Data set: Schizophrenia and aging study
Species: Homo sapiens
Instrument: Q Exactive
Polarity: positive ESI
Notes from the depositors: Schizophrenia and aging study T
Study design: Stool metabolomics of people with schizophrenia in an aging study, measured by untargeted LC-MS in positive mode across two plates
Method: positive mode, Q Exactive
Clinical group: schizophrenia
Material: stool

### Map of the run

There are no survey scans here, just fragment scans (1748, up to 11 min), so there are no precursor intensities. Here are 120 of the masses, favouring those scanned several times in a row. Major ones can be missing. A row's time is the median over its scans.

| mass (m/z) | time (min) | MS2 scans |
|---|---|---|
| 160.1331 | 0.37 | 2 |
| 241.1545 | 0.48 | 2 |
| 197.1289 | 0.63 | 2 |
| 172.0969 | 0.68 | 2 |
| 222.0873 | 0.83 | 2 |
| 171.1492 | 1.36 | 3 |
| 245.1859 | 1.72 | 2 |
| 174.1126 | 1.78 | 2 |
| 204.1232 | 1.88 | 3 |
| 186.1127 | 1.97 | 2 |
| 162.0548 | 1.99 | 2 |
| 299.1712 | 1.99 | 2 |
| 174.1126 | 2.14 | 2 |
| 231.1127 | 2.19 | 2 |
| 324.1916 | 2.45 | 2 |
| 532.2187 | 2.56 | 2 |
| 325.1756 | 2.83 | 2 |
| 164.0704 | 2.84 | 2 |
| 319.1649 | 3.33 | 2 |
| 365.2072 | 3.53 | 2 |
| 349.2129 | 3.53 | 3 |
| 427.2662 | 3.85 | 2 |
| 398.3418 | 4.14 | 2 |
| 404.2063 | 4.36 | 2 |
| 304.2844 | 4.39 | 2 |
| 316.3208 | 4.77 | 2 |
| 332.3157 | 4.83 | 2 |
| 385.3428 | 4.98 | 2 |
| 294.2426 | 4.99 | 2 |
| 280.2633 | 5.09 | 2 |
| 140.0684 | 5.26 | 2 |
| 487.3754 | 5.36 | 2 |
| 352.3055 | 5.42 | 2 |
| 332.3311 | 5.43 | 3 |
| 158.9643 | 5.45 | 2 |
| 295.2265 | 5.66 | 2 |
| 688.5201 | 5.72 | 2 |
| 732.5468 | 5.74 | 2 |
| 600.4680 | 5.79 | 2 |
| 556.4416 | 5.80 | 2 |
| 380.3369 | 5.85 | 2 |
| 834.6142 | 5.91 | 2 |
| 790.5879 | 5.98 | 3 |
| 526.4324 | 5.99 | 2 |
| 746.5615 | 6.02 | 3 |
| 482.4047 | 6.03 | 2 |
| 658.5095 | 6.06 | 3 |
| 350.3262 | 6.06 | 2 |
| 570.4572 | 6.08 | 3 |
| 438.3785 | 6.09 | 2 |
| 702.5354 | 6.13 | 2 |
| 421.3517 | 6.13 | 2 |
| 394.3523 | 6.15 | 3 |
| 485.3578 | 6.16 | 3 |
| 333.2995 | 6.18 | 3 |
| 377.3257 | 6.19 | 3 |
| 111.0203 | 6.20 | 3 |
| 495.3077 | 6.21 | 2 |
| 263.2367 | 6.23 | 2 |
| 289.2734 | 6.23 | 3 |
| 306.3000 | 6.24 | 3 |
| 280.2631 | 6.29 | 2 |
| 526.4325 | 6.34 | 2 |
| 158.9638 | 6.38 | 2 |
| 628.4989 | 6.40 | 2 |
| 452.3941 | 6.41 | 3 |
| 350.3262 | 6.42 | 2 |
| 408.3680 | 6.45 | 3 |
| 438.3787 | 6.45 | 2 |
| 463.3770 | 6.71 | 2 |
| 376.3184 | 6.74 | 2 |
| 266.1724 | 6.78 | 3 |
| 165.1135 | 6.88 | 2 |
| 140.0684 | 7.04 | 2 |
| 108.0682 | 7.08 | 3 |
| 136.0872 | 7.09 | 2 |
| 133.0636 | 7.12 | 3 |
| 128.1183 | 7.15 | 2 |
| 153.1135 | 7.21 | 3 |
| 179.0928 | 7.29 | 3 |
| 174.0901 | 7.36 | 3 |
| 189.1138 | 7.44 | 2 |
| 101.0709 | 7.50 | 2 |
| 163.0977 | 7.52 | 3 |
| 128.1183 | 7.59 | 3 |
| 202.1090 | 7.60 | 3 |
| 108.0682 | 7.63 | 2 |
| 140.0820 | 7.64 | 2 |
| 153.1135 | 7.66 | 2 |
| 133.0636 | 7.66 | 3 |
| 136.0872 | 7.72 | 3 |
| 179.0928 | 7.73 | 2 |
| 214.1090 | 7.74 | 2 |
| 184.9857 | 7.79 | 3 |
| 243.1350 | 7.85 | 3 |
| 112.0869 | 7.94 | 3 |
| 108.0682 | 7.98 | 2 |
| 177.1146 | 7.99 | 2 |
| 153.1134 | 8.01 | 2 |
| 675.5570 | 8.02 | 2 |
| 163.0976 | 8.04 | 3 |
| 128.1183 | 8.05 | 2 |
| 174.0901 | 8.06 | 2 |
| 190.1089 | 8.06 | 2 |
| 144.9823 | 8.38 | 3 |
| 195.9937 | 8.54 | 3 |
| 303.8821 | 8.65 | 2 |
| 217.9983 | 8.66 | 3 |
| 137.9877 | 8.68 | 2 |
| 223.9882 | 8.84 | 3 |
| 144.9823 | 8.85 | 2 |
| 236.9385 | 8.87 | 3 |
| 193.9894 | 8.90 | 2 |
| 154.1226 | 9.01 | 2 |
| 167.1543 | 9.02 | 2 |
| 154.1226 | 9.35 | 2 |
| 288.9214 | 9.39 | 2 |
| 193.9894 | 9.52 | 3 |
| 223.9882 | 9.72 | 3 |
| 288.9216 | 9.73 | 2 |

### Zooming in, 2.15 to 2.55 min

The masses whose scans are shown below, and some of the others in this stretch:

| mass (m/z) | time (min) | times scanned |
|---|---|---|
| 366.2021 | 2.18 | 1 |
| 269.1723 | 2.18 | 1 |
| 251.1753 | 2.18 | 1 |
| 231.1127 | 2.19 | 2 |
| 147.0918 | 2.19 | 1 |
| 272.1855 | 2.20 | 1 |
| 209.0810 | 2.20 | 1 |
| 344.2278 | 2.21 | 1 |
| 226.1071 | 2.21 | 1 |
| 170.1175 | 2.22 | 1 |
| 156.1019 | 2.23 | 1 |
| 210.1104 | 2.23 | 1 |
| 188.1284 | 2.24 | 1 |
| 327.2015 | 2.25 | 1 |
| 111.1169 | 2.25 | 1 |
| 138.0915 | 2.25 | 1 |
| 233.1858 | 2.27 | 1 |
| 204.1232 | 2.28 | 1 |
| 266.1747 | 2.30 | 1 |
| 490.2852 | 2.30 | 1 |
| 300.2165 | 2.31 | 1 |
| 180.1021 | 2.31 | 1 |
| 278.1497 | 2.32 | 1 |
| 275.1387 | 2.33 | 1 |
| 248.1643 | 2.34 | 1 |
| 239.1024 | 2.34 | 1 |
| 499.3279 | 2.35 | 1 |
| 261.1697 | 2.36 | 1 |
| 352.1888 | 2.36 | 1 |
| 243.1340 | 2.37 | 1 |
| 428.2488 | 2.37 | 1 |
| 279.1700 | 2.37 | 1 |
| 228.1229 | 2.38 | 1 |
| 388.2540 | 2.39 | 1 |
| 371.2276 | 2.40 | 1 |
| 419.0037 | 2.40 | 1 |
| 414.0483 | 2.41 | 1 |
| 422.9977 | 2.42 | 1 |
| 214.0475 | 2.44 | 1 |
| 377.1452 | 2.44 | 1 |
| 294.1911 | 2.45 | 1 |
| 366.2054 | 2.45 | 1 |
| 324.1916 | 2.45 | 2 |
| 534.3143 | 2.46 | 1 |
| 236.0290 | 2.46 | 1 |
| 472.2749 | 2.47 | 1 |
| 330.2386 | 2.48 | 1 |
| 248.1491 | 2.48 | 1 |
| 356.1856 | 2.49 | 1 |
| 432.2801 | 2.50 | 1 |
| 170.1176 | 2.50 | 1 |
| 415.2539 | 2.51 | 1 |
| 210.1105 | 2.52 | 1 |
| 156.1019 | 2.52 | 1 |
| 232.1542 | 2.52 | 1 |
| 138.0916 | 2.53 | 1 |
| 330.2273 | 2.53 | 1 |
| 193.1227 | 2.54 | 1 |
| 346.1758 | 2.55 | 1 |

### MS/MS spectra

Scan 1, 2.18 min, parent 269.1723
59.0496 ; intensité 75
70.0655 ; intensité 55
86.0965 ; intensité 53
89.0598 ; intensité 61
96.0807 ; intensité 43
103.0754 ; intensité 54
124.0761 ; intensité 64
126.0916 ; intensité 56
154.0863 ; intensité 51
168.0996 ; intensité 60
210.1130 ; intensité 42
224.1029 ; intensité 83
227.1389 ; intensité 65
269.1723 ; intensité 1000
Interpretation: Low-mass fragments fit 103.0754 C5H11O2+, 96.0807 C6H10N+, 89.0598 C4H9O2+, 86.0965 C5H12N+, 70.0655 C4H8N+, 59.0496 C3H7O+.

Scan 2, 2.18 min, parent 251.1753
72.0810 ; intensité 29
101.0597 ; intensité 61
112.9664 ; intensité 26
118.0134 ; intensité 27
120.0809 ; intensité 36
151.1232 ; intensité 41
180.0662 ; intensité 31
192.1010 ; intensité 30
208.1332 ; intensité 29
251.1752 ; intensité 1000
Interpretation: Ion formula probably C14H23N2O2+. (p = 0.77).
Annotated peaks: m/z 72.0810 C4H10N+; m/z 101.0597 C5H9O2+; m/z 120.0809 C8H10N+; m/z 151.1232 C9H15N2+; m/z 208.1332 C12H18NO2+ (loss of C2H5N); m/z 251.1752 C14H23N2O2+ precursor

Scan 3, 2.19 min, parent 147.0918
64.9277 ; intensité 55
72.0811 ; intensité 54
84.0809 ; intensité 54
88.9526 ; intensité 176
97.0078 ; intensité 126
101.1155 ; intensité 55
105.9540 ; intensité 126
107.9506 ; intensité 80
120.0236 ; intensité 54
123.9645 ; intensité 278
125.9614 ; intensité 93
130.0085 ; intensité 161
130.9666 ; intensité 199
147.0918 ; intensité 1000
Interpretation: No annotation.

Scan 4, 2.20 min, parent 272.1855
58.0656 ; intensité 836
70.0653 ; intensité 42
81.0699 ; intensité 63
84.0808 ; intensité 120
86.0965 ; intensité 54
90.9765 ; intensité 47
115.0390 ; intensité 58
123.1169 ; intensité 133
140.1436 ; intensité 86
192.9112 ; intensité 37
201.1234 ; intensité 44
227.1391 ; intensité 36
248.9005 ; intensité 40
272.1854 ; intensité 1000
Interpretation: Likely formula C14H25NO4 ([M+H]+, ion C14H26NO4+). (p = 0.94). Class: Fatty Acyls.
Chance of each structure for C14H25NO4 [M+H]+: COC(=O)CCC(=O)OC1CC(C)(C)NC(C)(C)C1 0.25; CC1(C)CC(OC(=O)CCCC(=O)O)CC(C)(C)N1 0.23; CC(CC(=O)OC1CC(C)(C)NC(C)(C)C1)C(=O)O 0.04; something else 0.48
Annotated peaks: m/z 58.0656 C3H8N+; m/z 70.0653 C4H8N+; m/z 81.0699 C6H9+; m/z 84.0808 C5H10N+; m/z 86.0965 C5H12N+; m/z 115.0390 C5H7O3+; m/z 123.1169 C9H15+; m/z 140.1436 C9H18N+; m/z 272.1854 C14H26NO4+ precursor

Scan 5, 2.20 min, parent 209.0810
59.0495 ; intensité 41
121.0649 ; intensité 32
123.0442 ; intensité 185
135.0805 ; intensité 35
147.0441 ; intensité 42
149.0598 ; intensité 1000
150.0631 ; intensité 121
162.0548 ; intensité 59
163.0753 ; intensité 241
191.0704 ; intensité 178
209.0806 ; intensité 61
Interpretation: The ion is C11H13O4+. (p = 1.00).
Annotated peaks: m/z 59.0495 C3H7O+; m/z 123.0442 C7H7O2+ (loss of C4H6O2); m/z 147.0441 C9H7O2+ (loss of C2H6O2); m/z 149.0598 C9H9O2+ (loss of C2H4O2); m/z 163.0753 C10H11O2+ (loss of CH2O2); m/z 191.0704 C11H11O3+ (loss of H2O); m/z 209.0806 C11H13O4+ precursor

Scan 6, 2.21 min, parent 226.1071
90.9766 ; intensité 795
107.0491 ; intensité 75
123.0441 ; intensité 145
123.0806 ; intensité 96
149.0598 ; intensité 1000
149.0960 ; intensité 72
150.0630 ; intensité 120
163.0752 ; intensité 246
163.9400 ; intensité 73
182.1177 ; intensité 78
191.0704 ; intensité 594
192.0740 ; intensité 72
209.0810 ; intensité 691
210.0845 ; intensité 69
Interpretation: [M+NH4]+ of C11H12O4; a weak lead is 5-(3,4-Dihydroxybenzyl)-4,5-dihydrofuran-2(3H)-one, O=C1CCC(Cc2ccc(O)c(O)c2)O1 or something close to it. (p = 0.56).
Chance of each structure: 5-(3,4-Dihydroxybenzyl)-4,5-dihydrofuran-2(3H)-one, O=C1CCC(Cc2ccc(O)c(O)c2)O1 as [M+NH4]+ 0.36; 5-(3',5'-dihydroxyphenyl)-gamma-valerolactone, O=C1CCC(Cc2cc(O)cc(O)c2)O1 as [M+NH4]+ 0.12; 4-amino-5-(3,4-dihydroxyphenyl)pentanoic acid, NC(CCC(=O)O)Cc1ccc(O)c(O)c1 as [M+H]+ 0.07; 5-[(2,3-dihydroxyphenyl)methyl]oxolan-2-one, O=C1CCC(Cc2cccc(O)c2O)O1 as [M+NH4]+ 0.05; 4-[2-(3,4-dihydroxyphenyl)ethyl]oxetan-2-one, O=C1CC(CCc2ccc(O)c(O)c2)O1 as [M+NH4]+ 0.04; something else 0.36
Annotated peaks: m/z 107.0491 C7H7O+; m/z 123.0441 C7H7O2+; m/z 123.0806 C8H11O+; m/z 149.0598 C9H9O2+ (loss of C2H7NO2); m/z 149.0960 C10H13O+ (loss of CH3NO3); m/z 163.0752 C10H11O2+ (loss of CH5NO2); m/z 182.1177 C10H16NO2+ (loss of CO2); m/z 191.0704 C11H11O3+ (loss of H2O + NH3); m/z 209.0810 C11H13O4+ (loss of NH3)

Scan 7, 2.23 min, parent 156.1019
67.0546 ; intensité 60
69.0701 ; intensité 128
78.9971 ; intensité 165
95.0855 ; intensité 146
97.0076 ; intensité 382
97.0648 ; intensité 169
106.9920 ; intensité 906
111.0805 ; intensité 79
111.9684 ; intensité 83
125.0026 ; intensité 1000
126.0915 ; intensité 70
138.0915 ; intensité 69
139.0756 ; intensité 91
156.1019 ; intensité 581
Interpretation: The ion is C8H14NO2+. Some main peaks are unassigned, so the spectrum may be mixed.

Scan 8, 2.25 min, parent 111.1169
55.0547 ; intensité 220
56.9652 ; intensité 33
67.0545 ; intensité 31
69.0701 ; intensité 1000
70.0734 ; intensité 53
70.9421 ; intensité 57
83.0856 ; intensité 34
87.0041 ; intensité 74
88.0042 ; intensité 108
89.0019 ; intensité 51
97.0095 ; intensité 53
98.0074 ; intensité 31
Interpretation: The ion is C8H15+. (p = 0.99).
Annotated peaks: m/z 55.0547 C4H7+ (loss of C4H8); m/z 69.0701 C5H9+ (loss of C3H6)

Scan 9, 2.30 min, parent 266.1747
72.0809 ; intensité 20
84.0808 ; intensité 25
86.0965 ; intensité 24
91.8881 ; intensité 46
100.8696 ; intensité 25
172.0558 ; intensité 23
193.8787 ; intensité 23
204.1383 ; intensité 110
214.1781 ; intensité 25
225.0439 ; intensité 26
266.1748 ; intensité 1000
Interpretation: Likely formula C15H23NO3 ([M+H]+, ion C15H24NO3+). (p = 0.93).
Chance of each structure for C15H23NO3 [M+H]+: oxprenolol, C=CCOc1ccccc1OCC(O)CNC(C)C 0.35; CCCCNCC1COc2cccc(OCC)c2O1 0.04; something else 0.61
Annotated peaks: m/z 72.0809 C4H10N+; m/z 84.0808 C5H10N+; m/z 86.0965 C5H12N+; m/z 204.1383 C13H18NO+ (loss of C2H6O2); m/z 266.1748 C15H24NO3+ precursor

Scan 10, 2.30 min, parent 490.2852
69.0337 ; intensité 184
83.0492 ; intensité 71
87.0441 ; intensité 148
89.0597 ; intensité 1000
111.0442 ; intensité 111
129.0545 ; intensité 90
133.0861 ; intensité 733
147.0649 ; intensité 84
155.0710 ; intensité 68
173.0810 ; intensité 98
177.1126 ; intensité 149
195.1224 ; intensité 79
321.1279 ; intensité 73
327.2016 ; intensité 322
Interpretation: Likely formula C20H40O12 ([M+NH4]+, ion C20H44NO12+). (p = 0.95).
Annotated peaks: m/z 69.0337 C4H5O+; m/z 83.0492 C5H7O+; m/z 87.0441 C4H7O2+; m/z 89.0597 C4H9O2+; m/z 111.0442 C6H7O2+; m/z 129.0545 C6H9O3+; m/z 133.0861 C6H13O3+; m/z 147.0649 C6H11O4+; m/z 155.0710 C8H11O3+; m/z 173.0810 C8H13O4+; m/z 177.1126 C8H17O4+; m/z 195.1224 C8H19O5+; m/z 327.2016 C14H31O8+

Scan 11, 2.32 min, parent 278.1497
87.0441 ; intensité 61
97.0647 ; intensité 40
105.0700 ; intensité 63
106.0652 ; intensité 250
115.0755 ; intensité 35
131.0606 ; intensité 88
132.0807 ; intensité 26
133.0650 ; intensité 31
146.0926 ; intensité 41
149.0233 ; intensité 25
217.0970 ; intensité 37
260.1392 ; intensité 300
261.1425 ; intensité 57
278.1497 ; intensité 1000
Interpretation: Ion formula probably C14H20N3O3+. (p = 0.51).
Annotated peaks: m/z 87.0441 C4H7O2+; m/z 97.0647 C6H9O+; m/z 105.0700 C8H9+; m/z 106.0652 C7H8N+; m/z 115.0755 C6H11O2+; m/z 131.0606 C8H7N2+; m/z 132.0807 C9H10N+; m/z 133.0650 C9H9O+; m/z 146.0926 C5H12N3O2+; m/z 149.0233 C8H5O3+; m/z 217.0970 C12H13N2O2+ (loss of C2H7NO); m/z 260.1392 C14H18N3O2+ (loss of H2O); m/z 278.1497 C14H20N3O3+ precursor

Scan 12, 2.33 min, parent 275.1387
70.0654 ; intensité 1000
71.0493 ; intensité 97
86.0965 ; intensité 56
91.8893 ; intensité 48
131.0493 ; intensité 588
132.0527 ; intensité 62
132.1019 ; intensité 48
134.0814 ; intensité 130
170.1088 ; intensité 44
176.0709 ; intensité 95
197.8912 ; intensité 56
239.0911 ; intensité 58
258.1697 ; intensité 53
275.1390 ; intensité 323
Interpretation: Likely formula C15H18N2O3 ([M+H]+, ion C15H19N2O3+). This scan alone may not settle the call. (p = 0.90).
Chance of each structure for C15H18N2O3 [M+H]+: O=C(O)C1Cc2ccccc2CN1C(=O)C1CCCN1 0.29; O=C(NC1(C(=O)O)Cc2ccccc2C1)C1CCCN1 (in silico) 0.05; O=C(O)C1c2ccccc2CCN1C(=O)C1CCCN1 0.03; something else 0.63
Annotated peaks: m/z 70.0654 C4H8N+; m/z 71.0493 C4H7O+; m/z 86.0965 C5H12N+; m/z 131.0493 C9H7O+; m/z 132.1019 C6H14NO2+; m/z 134.0814 C5H12NO3+; m/z 176.0709 C10H10NO2+ (loss of C5H9NO); m/z 275.1390 C15H19N2O3+ precursor

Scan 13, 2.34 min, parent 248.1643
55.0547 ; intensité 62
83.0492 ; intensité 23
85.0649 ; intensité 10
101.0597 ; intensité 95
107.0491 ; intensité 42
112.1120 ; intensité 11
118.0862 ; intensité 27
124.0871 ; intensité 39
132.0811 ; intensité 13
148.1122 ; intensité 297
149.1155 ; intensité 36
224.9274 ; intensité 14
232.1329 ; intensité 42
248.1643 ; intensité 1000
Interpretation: The ion is C15H22NO2+. (p = 1.00).
Annotated peaks: m/z 55.0547 C4H7+; m/z 83.0492 C5H7O+; m/z 101.0597 C5H9O2+; m/z 107.0491 C7H7O+; m/z 118.0862 C5H12NO2+; m/z 132.0811 C9H10N+; m/z 148.1122 C10H14N+; m/z 232.1329 C14H18NO2+ (loss of CH4); m/z 248.1643 C15H22NO2+ precursor

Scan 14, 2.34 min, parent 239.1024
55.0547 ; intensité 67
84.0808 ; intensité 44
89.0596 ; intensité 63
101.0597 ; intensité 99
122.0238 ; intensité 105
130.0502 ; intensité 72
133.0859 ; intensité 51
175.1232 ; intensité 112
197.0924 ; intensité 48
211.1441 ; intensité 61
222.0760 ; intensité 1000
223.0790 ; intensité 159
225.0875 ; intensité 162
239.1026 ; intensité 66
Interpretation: The ion is C11H15N2O4+. (p = 0.97).
Annotated peaks: m/z 55.0547 C4H7+; m/z 84.0808 C5H10N+; m/z 89.0596 C4H9O2+; m/z 101.0597 C5H9O2+; m/z 122.0238 C6H4NO2+; m/z 130.0502 C5H8NO3+; m/z 197.0924 C9H13N2O3+ (loss of C2H2O); m/z 222.0760 C11H12NO4+ (loss of NH3); m/z 225.0875 C10H13N2O4+ (loss of CH2); m/z 239.1026 C11H15N2O4+ precursor

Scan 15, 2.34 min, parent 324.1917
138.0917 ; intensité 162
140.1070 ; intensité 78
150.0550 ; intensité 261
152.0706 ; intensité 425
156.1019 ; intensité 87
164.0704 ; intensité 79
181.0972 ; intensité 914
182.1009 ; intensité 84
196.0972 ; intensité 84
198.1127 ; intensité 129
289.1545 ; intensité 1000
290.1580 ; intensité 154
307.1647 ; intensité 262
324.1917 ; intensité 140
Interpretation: The ion is C16H26N3O4+. (p = 1.00).
Annotated peaks: m/z 138.0917 C8H12NO+; m/z 140.1070 C8H14NO+; m/z 150.0550 C8H8NO2+; m/z 152.0706 C8H10NO2+; m/z 156.1019 C8H14NO2+; m/z 164.0704 C9H10NO2+; m/z 181.0972 C9H13N2O2+; m/z 196.0972 C10H14NO3+; m/z 198.1127 C10H16NO3+; m/z 289.1545 C16H21N2O3+ (loss of H2O + NH3); m/z 307.1647 C16H23N2O4+ (loss of NH3); m/z 324.1917 C16H26N3O4+ precursor

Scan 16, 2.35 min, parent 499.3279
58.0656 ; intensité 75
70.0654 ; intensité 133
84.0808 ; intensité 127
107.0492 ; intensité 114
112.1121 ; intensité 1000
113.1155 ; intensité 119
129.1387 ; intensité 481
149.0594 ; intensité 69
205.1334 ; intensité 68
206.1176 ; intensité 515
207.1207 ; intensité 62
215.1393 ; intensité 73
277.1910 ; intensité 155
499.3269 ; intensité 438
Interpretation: [M+H]+ of C28H42N4O4; a weak lead is O=C(CCc1ccccc1O)NCCCNCCCCNCCCNC(=O)CCc1ccccc1O or something close to it. (p = 0.51).
Chance of each structure for C28H42N4O4 [M+H]+: O=C(CCc1ccccc1O)NCCCNCCCCNCCCNC(=O)CCc1ccccc1O 0.17; NCCCNCCCCN(CCCNC(=O)CCc1ccc(O)cc1)C(=O)CCc1ccc(O)cc1 (in silico) 0.07; O=C(CCc1ccc(O)cc1)NCCCNCCCCNCCCNC(=O)CCc1ccc(O)cc1 0.04; something else 0.72
Annotated peaks: m/z 58.0656 C3H8N+; m/z 70.0654 C4H8N+; m/z 84.0808 C5H10N+; m/z 107.0492 C7H7O+; m/z 112.1121 C7H14N+; m/z 129.1387 C7H17N2+; m/z 149.0594 C9H9O2+; m/z 205.1334 C12H17N2O+; m/z 206.1176 C12H16NO2+; m/z 215.1393 C10H19N2O3+; m/z 277.1910 C16H25N2O2+; m/z 499.3269 C28H43N4O4+ precursor

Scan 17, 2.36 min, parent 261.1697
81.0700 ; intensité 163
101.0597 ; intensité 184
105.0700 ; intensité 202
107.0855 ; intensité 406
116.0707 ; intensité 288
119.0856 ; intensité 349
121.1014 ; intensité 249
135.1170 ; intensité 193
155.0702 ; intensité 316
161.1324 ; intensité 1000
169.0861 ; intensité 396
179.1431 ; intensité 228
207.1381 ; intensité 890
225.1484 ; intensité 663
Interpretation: Mass differences fit 2 H2O to 225.1484, 3 H2O to 207.1381. Low-mass fragments fit 101.0597 C5H9O2+, 81.0700 C6H9+.

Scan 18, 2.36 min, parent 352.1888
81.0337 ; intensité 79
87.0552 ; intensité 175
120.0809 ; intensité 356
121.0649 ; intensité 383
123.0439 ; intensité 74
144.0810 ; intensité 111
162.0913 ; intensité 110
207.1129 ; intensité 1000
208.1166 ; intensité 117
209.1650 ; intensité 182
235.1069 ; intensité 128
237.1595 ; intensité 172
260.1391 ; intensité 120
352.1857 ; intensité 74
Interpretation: Low-mass fragments fit 144.0810 C10H10N+, 123.0439 C7H7O2+, 121.0649 C8H9O+, 120.0809 C8H10N+, 87.0552 C3H7N2O+, 81.0337 C5H5O+.

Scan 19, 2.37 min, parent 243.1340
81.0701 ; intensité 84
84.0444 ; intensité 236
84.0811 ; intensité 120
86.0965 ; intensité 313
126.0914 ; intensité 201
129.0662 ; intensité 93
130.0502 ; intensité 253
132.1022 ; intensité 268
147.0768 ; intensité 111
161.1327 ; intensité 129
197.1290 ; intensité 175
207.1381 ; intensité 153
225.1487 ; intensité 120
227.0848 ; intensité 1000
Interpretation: Ion formula probably C11H19N2O4+. (p = 0.66).
Chance of each structure for C11H18N2O4 [M+H]+: Pyroglutamylleucine, CC(C)CC(NC(=O)C1CCC(=O)N1)C(=O)O 0.14; 2-[(5-oxopyrrolidine-2-carbonyl)amino]hexanoic acid, CCCCC(NC(=O)C1CCC(=O)N1)C(=O)O 0.04; PyroglutamylIsoleucine, CCC(C)C(NC(=O)C1CCC(=O)N1)C(=O)O 0.03; something else 0.79
Annotated peaks: m/z 81.0701 C6H9+; m/z 84.0444 C4H6NO+; m/z 84.0811 C5H10N+; m/z 86.0965 C5H12N+; m/z 126.0914 C7H12NO+; m/z 129.0662 C5H9N2O2+; m/z 130.0502 C5H8NO3+; m/z 132.1022 C6H14NO2+; m/z 147.0768 C5H11N2O3+ (loss of C6H8O); m/z 197.1290 C10H17N2O2+ (loss of CH2O2)

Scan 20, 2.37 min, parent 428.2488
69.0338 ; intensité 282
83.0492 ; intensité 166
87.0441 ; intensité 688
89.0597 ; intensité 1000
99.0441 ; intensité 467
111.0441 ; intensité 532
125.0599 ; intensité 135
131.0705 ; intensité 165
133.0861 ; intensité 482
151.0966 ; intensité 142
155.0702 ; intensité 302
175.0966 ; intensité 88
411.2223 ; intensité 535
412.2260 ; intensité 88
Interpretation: Likely formula C18H34O10 ([M+NH4]+, ion C18H38NO10+). (p = 0.97).
Annotated peaks: m/z 69.0338 C4H5O+; m/z 83.0492 C5H7O+; m/z 87.0441 C4H7O2+; m/z 89.0597 C4H9O2+; m/z 99.0441 C5H7O2+; m/z 111.0441 C6H7O2+; m/z 125.0599 C7H9O2+; m/z 131.0705 C6H11O3+; m/z 133.0861 C6H13O3+; m/z 151.0966 C6H15O4+; m/z 155.0702 C8H11O3+; m/z 175.0966 C8H15O4+; m/z 411.2223 C18H35O10+ (loss of NH3)

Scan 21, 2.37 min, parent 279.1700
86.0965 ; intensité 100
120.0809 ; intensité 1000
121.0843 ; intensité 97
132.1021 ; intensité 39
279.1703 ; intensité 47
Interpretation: H-Phe-Leu-OH, C15H22N2O3, [M+H]+, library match (level 2). SMILES CC(C)CC(NC(=O)C(N)Cc1ccccc1)C(=O)O The isomer Phenylalanylisoleucine (CCC(C)C(NC(=O)C(N)Cc1ccccc1)C(=O)O) fits about as well.
Annotated peaks: m/z 86.0965 C5H12N+; m/z 120.0809 C8H10N+; m/z 132.1021 C6H14NO2+; m/z 279.1703 C15H23N2O3+ precursor

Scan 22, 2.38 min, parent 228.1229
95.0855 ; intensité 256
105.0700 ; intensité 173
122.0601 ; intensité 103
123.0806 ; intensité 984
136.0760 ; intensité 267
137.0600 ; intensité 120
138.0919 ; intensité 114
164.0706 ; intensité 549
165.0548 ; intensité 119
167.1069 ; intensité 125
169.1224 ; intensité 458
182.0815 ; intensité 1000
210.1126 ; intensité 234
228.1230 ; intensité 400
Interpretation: The ion is C11H18NO4+. (p = 1.00).
Annotated peaks: m/z 95.0855 C7H11+; m/z 105.0700 C8H9+; m/z 122.0601 C7H8NO+; m/z 123.0806 C8H11O+; m/z 136.0760 C8H10NO+ (loss of C3H8O3); m/z 137.0600 C8H9O2+ (loss of C3H9NO2); m/z 138.0919 C8H12NO+ (loss of C3H6O3); m/z 164.0706 C9H10NO2+; m/z 165.0548 C9H9O3+; m/z 167.1069 C10H15O2+ (loss of CH3NO2); m/z 169.1224 C10H17O2+ (loss of CHNO2); m/z 182.0815 C9H12NO3+ (loss of C2H6O); m/z 210.1126 C11H16NO3+ (loss of H2O); m/z 228.1230 C11H18NO4+ precursor

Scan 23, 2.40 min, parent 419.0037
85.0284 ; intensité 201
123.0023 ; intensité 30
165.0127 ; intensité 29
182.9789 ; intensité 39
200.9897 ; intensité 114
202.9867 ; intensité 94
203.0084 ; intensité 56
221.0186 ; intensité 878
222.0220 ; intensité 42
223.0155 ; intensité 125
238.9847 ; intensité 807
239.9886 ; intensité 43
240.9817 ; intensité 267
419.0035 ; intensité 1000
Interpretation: [M+Na]+ of C12H19Cl3O8. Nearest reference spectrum Sucralose, C1(OC2(CCl)OC(CCl)C(O)C2O)OC(CO)C(Cl)C(O)C1O; the fit is partial, so an isomer is as likely.
Annotated peaks: m/z 85.0284 C4H5O2+; m/z 203.0084 C6H9ClNaO4+; m/z 221.0186 C6H11ClNaO5+; m/z 238.9847 C6H10Cl2NaO4+; m/z 419.0035 C12H19Cl3NaO8+ precursor

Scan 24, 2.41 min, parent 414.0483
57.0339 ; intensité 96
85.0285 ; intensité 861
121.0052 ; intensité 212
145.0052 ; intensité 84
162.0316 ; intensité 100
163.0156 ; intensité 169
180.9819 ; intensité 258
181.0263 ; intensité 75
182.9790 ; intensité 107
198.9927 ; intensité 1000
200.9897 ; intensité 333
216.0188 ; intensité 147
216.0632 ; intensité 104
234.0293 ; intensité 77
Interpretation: Appears at about the same time as scan 23, and the two masses fit one molecule, C12H19Cl3O8, as [M+Na]+ there and [M+NH4]+ here. That would make the ion C12H23Cl3NO8+.
Annotated peaks: m/z 57.0339 C3H5O+; m/z 85.0285 C4H5O2+; m/z 121.0052 C4H6ClO2+; m/z 145.0052 C6H6ClO2+; m/z 162.0316 C6H9ClNO2+; m/z 163.0156 C6H8ClO3+; m/z 180.9819 C6H7Cl2O2+; m/z 181.0263 C6H10ClO4+; m/z 198.9927 C6H9Cl2O3+; m/z 216.0188 C6H12Cl2NO3+; m/z 216.0632 C6H15ClNO5+; m/z 234.0293 C6H14Cl2NO4+

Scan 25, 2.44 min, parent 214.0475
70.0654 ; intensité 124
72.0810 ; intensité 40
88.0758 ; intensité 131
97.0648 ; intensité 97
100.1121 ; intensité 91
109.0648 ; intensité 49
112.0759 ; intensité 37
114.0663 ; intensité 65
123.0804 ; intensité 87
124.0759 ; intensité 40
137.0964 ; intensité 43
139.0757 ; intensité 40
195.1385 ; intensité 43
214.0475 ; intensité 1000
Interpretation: Ion formula probably C10H9NNaO3+. This ion alone may not settle the call.

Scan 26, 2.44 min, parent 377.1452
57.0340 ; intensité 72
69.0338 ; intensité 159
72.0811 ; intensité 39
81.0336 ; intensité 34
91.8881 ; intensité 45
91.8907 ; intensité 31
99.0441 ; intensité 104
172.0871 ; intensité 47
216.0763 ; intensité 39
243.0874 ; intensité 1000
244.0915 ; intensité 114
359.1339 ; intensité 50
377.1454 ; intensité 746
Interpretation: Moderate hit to Riboflavin, Cc1cc2nc3c(=O)[nH]c(=O)nc-3n(CC(O)C(O)C(O)CO)c2cc1C; C17H20N4O6 as [M+H]+. The formula is firmer than the structure.
Annotated peaks: m/z 57.0340 C3H5O+; m/z 69.0338 C4H5O+; m/z 81.0336 C5H5O+; m/z 99.0441 C5H7O2+; m/z 172.0871 C10H10N3+; m/z 216.0763 C11H10N3O2+; m/z 243.0874 C12H11N4O2+; m/z 359.1339 C17H19N4O5+ (loss of H2O); m/z 377.1454 C17H21N4O6+ precursor

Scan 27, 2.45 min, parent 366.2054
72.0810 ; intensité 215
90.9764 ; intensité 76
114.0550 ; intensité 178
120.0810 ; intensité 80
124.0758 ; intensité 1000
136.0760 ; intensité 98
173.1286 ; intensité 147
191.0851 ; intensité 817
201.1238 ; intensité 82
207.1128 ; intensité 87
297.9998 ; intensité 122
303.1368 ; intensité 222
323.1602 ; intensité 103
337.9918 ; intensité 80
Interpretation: Tentative formulas, best first: C15H32N3O5S+ 0.10. Low-mass fragments fit 173.1286 C8H17N2O2+, 136.0760 C8H10NO+, 124.0758 C7H10NO+, 120.0810 C8H10N+, 114.0550 C5H8NO2+, 72.0810 C4H10N+.

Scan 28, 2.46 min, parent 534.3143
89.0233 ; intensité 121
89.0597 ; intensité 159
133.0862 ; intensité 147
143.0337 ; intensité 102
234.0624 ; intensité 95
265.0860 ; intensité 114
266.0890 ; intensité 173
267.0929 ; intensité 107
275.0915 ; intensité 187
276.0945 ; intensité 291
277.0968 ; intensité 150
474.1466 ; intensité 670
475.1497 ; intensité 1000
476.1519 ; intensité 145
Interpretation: Low-mass fragments fit 133.0862 C6H13O3+, 89.0597 C4H9O2+, 89.0233 C3H5O3+.

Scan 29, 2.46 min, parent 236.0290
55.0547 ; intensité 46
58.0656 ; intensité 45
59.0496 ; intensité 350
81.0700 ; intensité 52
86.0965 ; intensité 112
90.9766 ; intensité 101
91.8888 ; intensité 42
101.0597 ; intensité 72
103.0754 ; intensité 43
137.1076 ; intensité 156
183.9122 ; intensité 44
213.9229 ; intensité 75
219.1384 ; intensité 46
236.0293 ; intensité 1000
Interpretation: Unknown.

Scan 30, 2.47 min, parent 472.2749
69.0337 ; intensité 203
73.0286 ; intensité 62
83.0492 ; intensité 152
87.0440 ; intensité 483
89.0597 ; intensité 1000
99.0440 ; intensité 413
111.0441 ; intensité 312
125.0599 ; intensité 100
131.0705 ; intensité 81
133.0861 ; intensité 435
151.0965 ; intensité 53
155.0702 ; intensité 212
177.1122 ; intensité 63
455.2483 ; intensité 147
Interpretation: Likely formula C20H38O11 ([M+NH4]+, ion C20H42NO11+). (p = 0.97).
Chance of each structure for C20H38O11 [M+NH4]+: OCCOCCOCCOCCOC1COC2C(OCCOCCOCCO)COC12 (in silico) 0.12; OCCOCCOCCOCCOC=COC=COCCOCCOCCOCCO (in silico) 0.03; something else 0.85
Annotated peaks: m/z 69.0337 C4H5O+; m/z 73.0286 C3H5O2+; m/z 83.0492 C5H7O+; m/z 87.0440 C4H7O2+; m/z 89.0597 C4H9O2+; m/z 99.0440 C5H7O2+; m/z 111.0441 C6H7O2+; m/z 125.0599 C7H9O2+; m/z 131.0705 C6H11O3+; m/z 133.0861 C6H13O3+; m/z 151.0965 C6H15O4+; m/z 155.0702 C8H11O3+; m/z 177.1122 C8H17O4+; m/z 455.2483 C20H39O11+ (loss of NH3)

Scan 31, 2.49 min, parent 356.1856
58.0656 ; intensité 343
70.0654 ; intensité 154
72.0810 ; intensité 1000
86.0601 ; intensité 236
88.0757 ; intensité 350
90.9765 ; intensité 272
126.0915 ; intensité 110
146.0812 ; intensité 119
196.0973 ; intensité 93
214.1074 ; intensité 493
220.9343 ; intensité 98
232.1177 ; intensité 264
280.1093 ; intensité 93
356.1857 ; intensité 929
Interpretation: The ion is C21H26NO4+. (p = 0.93).
Annotated peaks: m/z 58.0656 C3H8N+; m/z 70.0654 C4H8N+; m/z 72.0810 C4H10N+; m/z 86.0601 C4H8NO+; m/z 88.0757 C4H10NO+; m/z 126.0915 C7H12NO+; m/z 146.0812 C6H12NO3+; m/z 196.0973 C10H14NO3+; m/z 214.1074 C10H16NO4+; m/z 356.1857 C21H26NO4+ precursor

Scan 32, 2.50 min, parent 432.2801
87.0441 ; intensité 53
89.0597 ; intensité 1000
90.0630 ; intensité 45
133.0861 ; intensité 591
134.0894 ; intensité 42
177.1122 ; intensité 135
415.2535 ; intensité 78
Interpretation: Likely Nonaethylene glycol, OCCOCCOCCOCCOCCOCCOCCOCCOCCO (C18H38O10, [M+NH4]+). (p = 0.88).
Chance of each structure for C18H38O10 [M+NH4]+: Nonaethylene glycol, OCCOCCOCCOCCOCCOCCOCCOCCOCCO 0.88; something else 0.12
Annotated peaks: m/z 87.0441 C4H7O2+; m/z 89.0597 C4H9O2+ (piece *CCOCCO); m/z 133.0861 C6H13O3+ (piece *CCOCCOCCO); m/z 177.1122 C8H17O4+ (piece *CCOCCOCCOCCO); m/z 415.2535 C18H39O10+ (loss of NH3)

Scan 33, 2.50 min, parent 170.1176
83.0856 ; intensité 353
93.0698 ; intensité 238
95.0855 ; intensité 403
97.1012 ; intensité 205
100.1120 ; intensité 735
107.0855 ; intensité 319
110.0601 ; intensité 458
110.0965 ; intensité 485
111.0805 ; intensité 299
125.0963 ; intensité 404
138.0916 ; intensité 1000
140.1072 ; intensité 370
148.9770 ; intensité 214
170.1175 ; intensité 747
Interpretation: The ion is C9H16NO2+. May be an in-source fragment. (p = 0.97).
Annotated peaks: m/z 83.0856 C6H11+ (loss of C3H5NO2); m/z 93.0698 C7H9+ (loss of C2H7NO2); m/z 95.0855 C7H11+ (loss of C2H5NO2); m/z 97.1012 C7H13+ (loss of C2H3NO2); m/z 100.1120 C6H14N+ (loss of C3H2O2); m/z 107.0855 C8H11+ (loss of CH5NO2); m/z 110.0601 C6H8NO+ (loss of C3H8O); m/z 110.0965 C7H12N+ (loss of C2H4O2); m/z 111.0805 C7H11O+ (loss of C2H5NO); m/z 125.0963 C8H13O+ (loss of CH3NO); m/z 138.0916 C8H12NO+ (loss of CH4O); m/z 140.1072 C8H14NO+ (loss of CH2O); m/z 170.1175 C9H16NO2+ precursor

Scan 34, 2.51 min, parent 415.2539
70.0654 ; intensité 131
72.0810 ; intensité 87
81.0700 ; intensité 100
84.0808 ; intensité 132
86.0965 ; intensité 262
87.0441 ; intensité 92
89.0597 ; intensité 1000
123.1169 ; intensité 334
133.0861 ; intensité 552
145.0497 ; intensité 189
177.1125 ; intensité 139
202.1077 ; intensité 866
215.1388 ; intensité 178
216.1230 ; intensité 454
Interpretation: Comes out with scan 32, and the two masses fit one molecule, C18H38O10, as [M+NH4]+ there and [M+H]+ here. Without that clue: Low-mass fragments fit 145.0497 C6H9O4+, 133.0861 C6H13O3+, 123.1169 C9H15+, 89.0597 C4H9O2+, 87.0441 C4H7O2+, 86.0965 C5H12N+, 84.0808 C5H10N+, 81.0700 C6H9+, 72.0810 C4H10N+, 70.0654 C4H8N+.

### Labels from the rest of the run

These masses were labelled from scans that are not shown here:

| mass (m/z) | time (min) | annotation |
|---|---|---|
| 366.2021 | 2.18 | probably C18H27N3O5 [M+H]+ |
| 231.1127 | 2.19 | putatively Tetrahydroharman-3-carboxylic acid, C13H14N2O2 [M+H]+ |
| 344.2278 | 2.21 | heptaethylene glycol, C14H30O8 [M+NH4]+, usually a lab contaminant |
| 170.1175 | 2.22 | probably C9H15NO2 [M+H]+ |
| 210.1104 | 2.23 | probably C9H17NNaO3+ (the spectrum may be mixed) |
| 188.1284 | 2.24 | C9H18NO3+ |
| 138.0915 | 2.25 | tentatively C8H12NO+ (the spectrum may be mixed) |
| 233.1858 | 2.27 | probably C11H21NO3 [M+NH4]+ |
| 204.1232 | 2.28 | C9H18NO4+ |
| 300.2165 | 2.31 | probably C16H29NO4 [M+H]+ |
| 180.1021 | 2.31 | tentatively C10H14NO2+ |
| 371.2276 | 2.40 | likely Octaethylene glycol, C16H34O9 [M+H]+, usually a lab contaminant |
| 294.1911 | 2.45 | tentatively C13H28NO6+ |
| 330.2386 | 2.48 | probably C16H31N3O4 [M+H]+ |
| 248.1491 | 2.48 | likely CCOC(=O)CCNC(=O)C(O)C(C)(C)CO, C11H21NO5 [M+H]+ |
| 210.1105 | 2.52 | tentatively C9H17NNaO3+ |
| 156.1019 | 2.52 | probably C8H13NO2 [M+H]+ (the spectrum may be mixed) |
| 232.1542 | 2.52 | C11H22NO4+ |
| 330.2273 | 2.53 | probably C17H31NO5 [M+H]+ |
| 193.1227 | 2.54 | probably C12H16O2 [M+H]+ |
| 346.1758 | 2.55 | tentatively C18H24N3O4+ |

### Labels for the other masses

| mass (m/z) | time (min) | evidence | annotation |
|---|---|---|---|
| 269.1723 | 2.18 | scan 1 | unlabelled |
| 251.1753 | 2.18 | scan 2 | tentatively C14H23N2O2+ |
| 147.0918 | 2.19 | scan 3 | unlabelled |
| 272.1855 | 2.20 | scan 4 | probably C14H25NO4 [M+H]+ |
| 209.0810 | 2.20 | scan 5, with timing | probably [M+H]+ of the molecule that gives 226.1071 (C11H12O4) |
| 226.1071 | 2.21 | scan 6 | tentatively 5-(3,4-Dihydroxybenzyl)-4,5-dihydrofuran-2(3H)-one or an isomer, C11H12O4 [M+NH4]+ |
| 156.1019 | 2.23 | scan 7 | probably C8H14NO2+ (the spectrum may be mixed) |
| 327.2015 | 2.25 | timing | probably [M+H]+ of the molecule that gives 344.2278 (heptaethylene glycol), usually a lab contaminant |
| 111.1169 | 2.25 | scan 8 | C8H15+ |
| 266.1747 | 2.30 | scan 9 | probably C15H23NO3 [M+H]+ |
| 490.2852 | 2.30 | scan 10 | probably C20H40O12 [M+NH4]+ |
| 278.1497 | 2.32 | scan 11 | tentatively C14H20N3O3+ |
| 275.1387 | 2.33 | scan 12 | probably C15H18N2O3 [M+H]+ |
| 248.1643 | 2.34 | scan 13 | C15H22NO2+ |
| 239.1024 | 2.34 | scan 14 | C11H15N2O4+ |
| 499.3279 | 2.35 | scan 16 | tentatively O=C(CCc1ccccc1O)NCCCNCCCCNCCCNC(=O)CCc1ccccc1O or an isomer, C28H42N4O4 [M+H]+ |
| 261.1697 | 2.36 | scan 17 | unlabelled |
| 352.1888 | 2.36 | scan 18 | unlabelled |
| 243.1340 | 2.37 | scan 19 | tentatively C11H19N2O4+ |
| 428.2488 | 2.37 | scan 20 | probably C18H34O10 [M+NH4]+, in a PEG-type series, so probably a contaminant |
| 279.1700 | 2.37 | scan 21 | putatively H-Phe-Leu-OH or an isomer, C15H22N2O3 [M+H]+ |
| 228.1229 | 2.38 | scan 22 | C11H18NO4+ |
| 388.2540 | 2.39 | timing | probably [M+NH4]+ of the molecule that gives 371.2276 (likely Octaethylene glycol), usually a lab contaminant |
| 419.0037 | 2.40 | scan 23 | tentatively Sucralose or an isomer, C12H19Cl3O8 [M+Na]+ |
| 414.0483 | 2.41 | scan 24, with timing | probably [M+NH4]+ of the molecule that gives 419.0037 (tentatively Sucralose or an isomer) |
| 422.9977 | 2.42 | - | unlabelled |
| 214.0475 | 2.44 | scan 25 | tentatively C10H9NNaO3+ |
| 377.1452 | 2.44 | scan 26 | tentatively Riboflavin or an isomer, C17H20N4O6 [M+H]+ |
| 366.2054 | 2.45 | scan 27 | unlabelled |
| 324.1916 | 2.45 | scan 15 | C16H26N3O4+ |
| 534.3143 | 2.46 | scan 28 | unlabelled |
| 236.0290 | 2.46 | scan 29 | unlabelled |
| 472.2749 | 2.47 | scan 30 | probably C20H38O11 [M+NH4]+, in a PEG-type series, so probably a contaminant |
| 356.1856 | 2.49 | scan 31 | C21H26NO4+ |
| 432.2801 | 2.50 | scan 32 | likely Nonaethylene glycol, C18H38O10 [M+NH4]+, usually a lab contaminant |
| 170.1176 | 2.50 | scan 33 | C9H16NO2+ |
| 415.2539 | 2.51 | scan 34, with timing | probably [M+H]+ of the molecule that gives 432.2801 (likely Nonaethylene glycol), usually a lab contaminant |
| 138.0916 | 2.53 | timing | probably [M+H-H2O]+ of the molecule that gives 156.1019 (C8H13NO2) |

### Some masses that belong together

- At 2.21 min, 2 masses probably come from one molecule, heptaethylene glycol (C14H30O8), usually a lab contaminant: 344.2278 [M+NH4]+ and 327.2015 [M+H]+.
- At 2.21 min, 2 masses probably come from one molecule, tentatively 5-(3,4-Dihydroxybenzyl)-4,5-dihydrofuran-2(3H)-one or an isomer (C11H12O4): 226.1071 [M+NH4]+ and 209.0810 [M+H]+.
- At 2.40 min, 2 masses probably come from one molecule, likely Octaethylene glycol (C16H34O9), usually a lab contaminant: 371.2276 [M+H]+ and 388.2540 [M+NH4]+.
- At 2.40 min, 2 masses probably come from one molecule, tentatively Sucralose or an isomer (C12H19Cl3O8): 419.0037 [M+Na]+ and 414.0483 [M+NH4]+.
- At 2.50 min, 2 masses probably come from one molecule, likely Nonaethylene glycol (C18H38O10), usually a lab contaminant: 432.2801 [M+NH4]+ and 415.2539 [M+H]+.
- At 2.52 min, 2 masses probably come from one molecule, C8H13NO2: 156.1019 [M+H]+ and 138.0916 [M+H-H2O]+.